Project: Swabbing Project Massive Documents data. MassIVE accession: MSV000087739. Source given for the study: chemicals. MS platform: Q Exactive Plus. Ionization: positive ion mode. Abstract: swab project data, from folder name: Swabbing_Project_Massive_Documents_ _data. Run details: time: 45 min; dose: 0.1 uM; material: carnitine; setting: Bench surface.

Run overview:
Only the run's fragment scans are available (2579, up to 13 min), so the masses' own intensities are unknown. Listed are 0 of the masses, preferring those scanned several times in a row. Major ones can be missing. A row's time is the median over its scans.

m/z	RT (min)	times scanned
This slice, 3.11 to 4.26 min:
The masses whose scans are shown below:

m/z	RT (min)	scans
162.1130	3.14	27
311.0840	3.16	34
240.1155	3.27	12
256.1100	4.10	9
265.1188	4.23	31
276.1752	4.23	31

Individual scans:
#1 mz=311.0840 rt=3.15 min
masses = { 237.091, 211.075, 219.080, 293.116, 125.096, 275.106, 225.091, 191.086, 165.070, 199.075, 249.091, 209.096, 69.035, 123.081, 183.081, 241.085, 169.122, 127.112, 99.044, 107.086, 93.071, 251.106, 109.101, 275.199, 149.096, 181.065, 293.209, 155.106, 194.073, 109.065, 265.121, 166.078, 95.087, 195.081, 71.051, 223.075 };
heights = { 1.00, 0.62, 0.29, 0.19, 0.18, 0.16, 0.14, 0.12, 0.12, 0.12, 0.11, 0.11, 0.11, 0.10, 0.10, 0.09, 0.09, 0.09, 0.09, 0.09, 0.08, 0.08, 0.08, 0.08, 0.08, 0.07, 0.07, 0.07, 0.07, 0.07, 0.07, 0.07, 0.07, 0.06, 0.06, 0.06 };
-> Mass differences fit HCl to 275.106. Fragments with one fitting formula: 109.101 C8H13+, 107.086 C8H11+. Formula candidates: C18H16O3P+ 0.42; C19H16ClO2+ 0.37.

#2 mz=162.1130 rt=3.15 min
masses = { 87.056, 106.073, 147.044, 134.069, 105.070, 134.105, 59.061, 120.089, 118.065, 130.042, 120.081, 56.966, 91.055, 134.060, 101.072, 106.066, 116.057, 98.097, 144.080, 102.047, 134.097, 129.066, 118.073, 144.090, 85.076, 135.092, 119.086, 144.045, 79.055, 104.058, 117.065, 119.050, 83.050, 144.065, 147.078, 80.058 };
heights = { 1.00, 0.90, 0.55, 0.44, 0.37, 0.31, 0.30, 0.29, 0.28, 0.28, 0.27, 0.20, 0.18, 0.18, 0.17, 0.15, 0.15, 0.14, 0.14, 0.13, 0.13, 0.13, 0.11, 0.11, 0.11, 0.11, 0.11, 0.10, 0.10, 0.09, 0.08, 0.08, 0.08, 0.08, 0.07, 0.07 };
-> Ion formula C7H16NO3+; adduct and structure open. Much of the strong signal is not assigned to this ion.

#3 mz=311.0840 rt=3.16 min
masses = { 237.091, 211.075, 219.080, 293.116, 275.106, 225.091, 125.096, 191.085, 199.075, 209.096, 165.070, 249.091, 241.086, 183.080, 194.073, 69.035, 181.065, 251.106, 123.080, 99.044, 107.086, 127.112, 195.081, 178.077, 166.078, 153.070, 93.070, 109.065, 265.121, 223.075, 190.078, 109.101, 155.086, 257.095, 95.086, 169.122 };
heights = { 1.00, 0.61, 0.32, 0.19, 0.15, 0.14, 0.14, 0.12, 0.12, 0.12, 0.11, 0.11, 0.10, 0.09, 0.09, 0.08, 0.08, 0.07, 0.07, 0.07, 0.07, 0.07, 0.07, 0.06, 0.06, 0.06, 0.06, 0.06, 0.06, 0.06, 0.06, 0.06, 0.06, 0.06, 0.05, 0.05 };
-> Mass differences fit HCl to 275.106. Fragments with one fitting formula: 155.086 C12H11+, 109.101 C8H13+, 107.086 C8H11+, 95.086 C7H11+, 93.070 C7H9+. Formula candidates: C19H16ClO2+ 0.40; C18H16O3P+ 0.40.

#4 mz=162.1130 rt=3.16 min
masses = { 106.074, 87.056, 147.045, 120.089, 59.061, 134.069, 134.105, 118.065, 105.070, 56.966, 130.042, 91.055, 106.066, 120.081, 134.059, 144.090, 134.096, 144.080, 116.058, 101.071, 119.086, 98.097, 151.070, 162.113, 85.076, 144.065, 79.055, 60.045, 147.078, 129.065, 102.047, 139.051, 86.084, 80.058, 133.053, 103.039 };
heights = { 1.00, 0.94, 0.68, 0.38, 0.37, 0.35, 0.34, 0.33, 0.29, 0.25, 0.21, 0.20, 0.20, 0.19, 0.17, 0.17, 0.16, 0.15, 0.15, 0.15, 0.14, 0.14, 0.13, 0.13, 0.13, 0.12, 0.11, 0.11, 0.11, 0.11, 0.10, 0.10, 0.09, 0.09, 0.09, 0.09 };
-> Ion formula C7H16NO3+; adduct and structure open. Much of the strong signal is not assigned to this ion.

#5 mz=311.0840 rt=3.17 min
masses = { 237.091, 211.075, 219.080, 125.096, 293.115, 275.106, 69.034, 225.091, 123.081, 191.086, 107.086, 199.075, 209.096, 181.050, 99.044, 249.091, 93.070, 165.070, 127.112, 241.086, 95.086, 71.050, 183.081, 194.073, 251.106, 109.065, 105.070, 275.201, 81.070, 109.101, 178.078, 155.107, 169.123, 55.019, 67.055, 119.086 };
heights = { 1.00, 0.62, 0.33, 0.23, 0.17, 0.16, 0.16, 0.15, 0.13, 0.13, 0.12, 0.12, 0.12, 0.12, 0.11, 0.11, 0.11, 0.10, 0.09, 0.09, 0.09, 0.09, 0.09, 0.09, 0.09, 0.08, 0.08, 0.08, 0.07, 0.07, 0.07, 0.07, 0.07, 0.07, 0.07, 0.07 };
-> Mass differences fit HCl to 275.106. Fragments with one fitting formula: 119.086 C9H11+, 109.101 C8H13+, 107.086 C8H11+, 105.070 C8H9+, 95.086 C7H11+, 93.070 C7H9+, 81.070 C6H9+, 71.050 C4H7O+, 69.034 C4H5O+, 67.055 C5H7+, 55.019 C3H3O+. Formula candidates: C18H16O3P+ 0.46; C19H16ClO2+ 0.40.

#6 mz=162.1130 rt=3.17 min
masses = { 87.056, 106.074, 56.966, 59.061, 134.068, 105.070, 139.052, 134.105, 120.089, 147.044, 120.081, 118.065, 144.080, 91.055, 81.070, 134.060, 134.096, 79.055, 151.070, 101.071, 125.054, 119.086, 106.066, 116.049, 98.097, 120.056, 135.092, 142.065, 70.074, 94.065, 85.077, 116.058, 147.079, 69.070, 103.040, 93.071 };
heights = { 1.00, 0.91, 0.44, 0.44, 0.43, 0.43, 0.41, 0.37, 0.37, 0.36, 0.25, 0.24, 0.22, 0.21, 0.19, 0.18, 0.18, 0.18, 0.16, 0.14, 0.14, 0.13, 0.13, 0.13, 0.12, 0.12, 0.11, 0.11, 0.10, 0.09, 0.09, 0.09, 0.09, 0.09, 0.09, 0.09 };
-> Best ion formula, uncertain: C7H16NO3+. Much of the strong signal is not assigned to this ion.

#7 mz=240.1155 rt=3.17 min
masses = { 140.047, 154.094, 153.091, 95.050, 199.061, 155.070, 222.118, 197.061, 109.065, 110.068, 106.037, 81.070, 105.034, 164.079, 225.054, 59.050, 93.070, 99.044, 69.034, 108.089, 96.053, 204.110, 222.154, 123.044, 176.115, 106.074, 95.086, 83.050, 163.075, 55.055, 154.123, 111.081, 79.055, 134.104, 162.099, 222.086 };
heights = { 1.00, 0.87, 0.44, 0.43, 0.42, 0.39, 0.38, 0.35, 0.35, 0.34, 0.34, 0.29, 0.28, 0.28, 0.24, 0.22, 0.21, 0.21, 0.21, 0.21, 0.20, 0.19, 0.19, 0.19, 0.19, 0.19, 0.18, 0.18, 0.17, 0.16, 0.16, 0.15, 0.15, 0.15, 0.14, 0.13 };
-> Fragments with one fitting formula: 95.086 C7H11+, 93.070 C7H9+, 81.070 C6H9+, 79.055 C6H7+, 69.034 C4H5O+, 59.050 C3H7O+, 55.055 C4H7+.

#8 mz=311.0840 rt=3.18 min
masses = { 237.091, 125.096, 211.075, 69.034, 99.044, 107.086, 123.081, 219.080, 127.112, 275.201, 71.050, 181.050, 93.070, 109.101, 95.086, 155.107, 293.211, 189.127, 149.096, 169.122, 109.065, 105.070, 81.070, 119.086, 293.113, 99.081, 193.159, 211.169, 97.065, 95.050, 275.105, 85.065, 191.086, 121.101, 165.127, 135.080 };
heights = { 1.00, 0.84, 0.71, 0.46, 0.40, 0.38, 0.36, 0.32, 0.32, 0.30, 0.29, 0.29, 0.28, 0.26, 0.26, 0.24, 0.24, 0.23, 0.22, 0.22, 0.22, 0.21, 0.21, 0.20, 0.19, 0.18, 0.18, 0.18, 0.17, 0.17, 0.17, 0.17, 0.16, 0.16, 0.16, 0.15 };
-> Fragments with one fitting formula: 119.086 C9H11+, 109.101 C8H13+, 107.086 C8H11+, 105.070 C8H9+, 95.086 C7H11+, 93.070 C7H9+, 81.070 C6H9+, 71.050 C4H7O+, 69.034 C4H5O+. Formula candidates: C18H16O3P+ 0.47; C19H16ClO2+ 0.15.

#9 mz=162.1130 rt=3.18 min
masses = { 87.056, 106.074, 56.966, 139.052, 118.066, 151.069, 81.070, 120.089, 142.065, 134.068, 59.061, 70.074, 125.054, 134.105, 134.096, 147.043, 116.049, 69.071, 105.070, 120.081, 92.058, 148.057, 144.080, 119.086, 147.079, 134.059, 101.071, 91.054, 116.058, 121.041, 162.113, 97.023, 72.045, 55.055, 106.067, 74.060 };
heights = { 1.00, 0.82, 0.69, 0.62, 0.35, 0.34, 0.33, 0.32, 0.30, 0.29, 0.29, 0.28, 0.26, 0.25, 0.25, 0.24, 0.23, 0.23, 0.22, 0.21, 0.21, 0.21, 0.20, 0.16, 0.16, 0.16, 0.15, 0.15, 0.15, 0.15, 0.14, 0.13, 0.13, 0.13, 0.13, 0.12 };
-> Best ion formula, uncertain: C7H16NO3+. Much of the strong signal is not assigned to this ion.

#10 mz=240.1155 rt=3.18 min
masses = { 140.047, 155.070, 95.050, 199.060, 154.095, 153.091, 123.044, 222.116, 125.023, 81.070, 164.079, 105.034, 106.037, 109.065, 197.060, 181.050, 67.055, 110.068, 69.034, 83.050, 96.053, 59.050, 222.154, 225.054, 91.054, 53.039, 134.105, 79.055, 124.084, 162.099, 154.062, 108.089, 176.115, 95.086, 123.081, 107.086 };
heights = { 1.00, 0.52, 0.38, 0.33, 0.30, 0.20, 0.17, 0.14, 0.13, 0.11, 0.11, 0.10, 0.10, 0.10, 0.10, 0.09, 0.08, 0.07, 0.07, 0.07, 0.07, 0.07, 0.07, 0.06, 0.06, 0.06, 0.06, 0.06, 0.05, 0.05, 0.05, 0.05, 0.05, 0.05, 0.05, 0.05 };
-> Fragments with one fitting formula: 91.054 C7H7+, 83.050 C5H7O+, 81.070 C6H9+, 79.055 C6H7+, 69.034 C4H5O+, 67.055 C5H7+, 59.050 C3H7O+, 53.039 C4H5+.

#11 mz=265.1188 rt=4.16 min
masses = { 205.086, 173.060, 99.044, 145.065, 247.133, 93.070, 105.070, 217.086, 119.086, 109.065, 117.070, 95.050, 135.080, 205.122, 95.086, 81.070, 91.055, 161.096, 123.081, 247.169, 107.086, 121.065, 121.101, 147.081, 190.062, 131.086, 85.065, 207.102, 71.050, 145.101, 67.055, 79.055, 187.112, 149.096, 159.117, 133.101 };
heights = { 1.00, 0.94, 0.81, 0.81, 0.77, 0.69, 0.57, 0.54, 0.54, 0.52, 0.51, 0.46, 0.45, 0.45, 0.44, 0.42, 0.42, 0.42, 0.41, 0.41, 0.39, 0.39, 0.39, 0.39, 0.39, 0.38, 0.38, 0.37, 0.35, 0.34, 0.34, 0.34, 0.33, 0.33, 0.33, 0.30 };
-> Best ion formula, uncertain: C13H17N2O4+.
Annotated peaks:
  67.055 C5H7+
  71.050 C4H7O+
  79.055 C6H7+
  81.070 C6H9+
  85.065 C5H9O+
  91.055 C7H7+
  93.070 C7H9+
  95.050 C6H7O+
  95.086 C7H11+
  99.044 C5H7O2+
  105.070 C8H9+
  107.086 C8H11+
  109.065 C7H9O+
  117.070 C9H9+
  119.086 C9H11+
  121.065 C8H9O+
  123.081 C8H11O+
  131.086 C10H11+
  133.101 C10H13+
  135.080 C9H11O+
  145.065 C10H9O+
  145.101 C11H13+
  147.081 C10H11O+
  149.096 C10H13O+
  159.117 C12H15+
  161.096 C11H13O+
  173.060 C11H9O2+
  190.062 C11H10O3+•
  205.086 C12H13O3+
  207.102 C12H15O3+

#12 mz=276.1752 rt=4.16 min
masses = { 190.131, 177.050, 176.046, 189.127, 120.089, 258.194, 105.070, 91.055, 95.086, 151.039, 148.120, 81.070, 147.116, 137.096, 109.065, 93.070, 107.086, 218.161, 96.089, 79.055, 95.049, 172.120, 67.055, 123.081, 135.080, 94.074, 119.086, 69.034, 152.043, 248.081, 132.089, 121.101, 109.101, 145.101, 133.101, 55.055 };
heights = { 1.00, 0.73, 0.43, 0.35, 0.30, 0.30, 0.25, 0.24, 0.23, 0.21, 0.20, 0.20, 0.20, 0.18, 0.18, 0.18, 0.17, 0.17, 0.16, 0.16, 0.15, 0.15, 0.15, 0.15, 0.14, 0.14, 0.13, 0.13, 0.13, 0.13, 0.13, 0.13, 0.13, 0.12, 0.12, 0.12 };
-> Best ion formula, uncertain: C20H22N+. This scan alone may not settle the call.

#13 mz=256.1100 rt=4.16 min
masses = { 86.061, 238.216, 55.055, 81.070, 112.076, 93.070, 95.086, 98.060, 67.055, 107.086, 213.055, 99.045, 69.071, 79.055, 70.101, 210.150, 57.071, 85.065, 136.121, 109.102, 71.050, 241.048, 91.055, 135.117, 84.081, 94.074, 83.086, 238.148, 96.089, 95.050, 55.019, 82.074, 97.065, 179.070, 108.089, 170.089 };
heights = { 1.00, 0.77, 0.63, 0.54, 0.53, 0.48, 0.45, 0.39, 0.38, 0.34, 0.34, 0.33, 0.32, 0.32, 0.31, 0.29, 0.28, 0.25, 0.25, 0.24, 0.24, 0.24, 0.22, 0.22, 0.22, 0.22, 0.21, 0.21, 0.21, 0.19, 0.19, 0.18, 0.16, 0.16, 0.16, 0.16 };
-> Best ion formula, uncertain: C13H19ClNO2+. The call may need more than this one scan.
Annotated peaks:
  55.019 C3H3O+
  55.055 C4H7+
  57.071 C4H9+
  67.055 C5H7+
  69.071 C5H9+
  71.050 C4H7O+
  79.055 C6H7+
  81.070 C6H9+
  83.086 C6H11+
  84.081 C5H10N+
  85.065 C5H9O+
  86.061 C4H8NO+
  91.055 C7H7+
  93.070 C7H9+
  95.050 C6H7O+
  95.086 C7H11+
  97.065 C6H9O+
  98.060 C5H8NO+
  99.045 C5H7O2+
  107.086 C8H11+
  109.102 C8H13+
  112.076 C6H10NO+
  135.117 C10H15+
  213.055 C10H12ClNO2+•
Ranked candidates for C13H18ClNO2 [M+H]+:
  Radafaxine, CC1NC(C)(C)COC1(O)c1cccc(Cl)c1, p=0.14
  hydroxybupropion, CC(NC(C)(C)CO)C(=O)c1cccc(Cl)c1, p=0.03
  other, p=0.83

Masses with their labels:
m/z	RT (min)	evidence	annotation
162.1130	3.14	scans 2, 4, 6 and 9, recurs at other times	probably C7H16NO3+ (the spectrum may be mixed) (perhaps background, or a peak's tail)
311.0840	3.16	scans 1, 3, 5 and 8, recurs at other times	no label (perhaps background, or a peak's tail)
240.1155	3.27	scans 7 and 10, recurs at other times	no label (perhaps background, or a peak's tail)
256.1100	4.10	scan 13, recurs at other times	tentatively C13H19ClNO2+ (perhaps background, or a peak's tail)
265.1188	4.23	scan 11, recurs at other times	tentatively C13H17N2O4+ (perhaps background, or a peak's tail)
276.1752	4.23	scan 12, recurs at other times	tentatively C20H22N+ (perhaps background, or a peak's tail)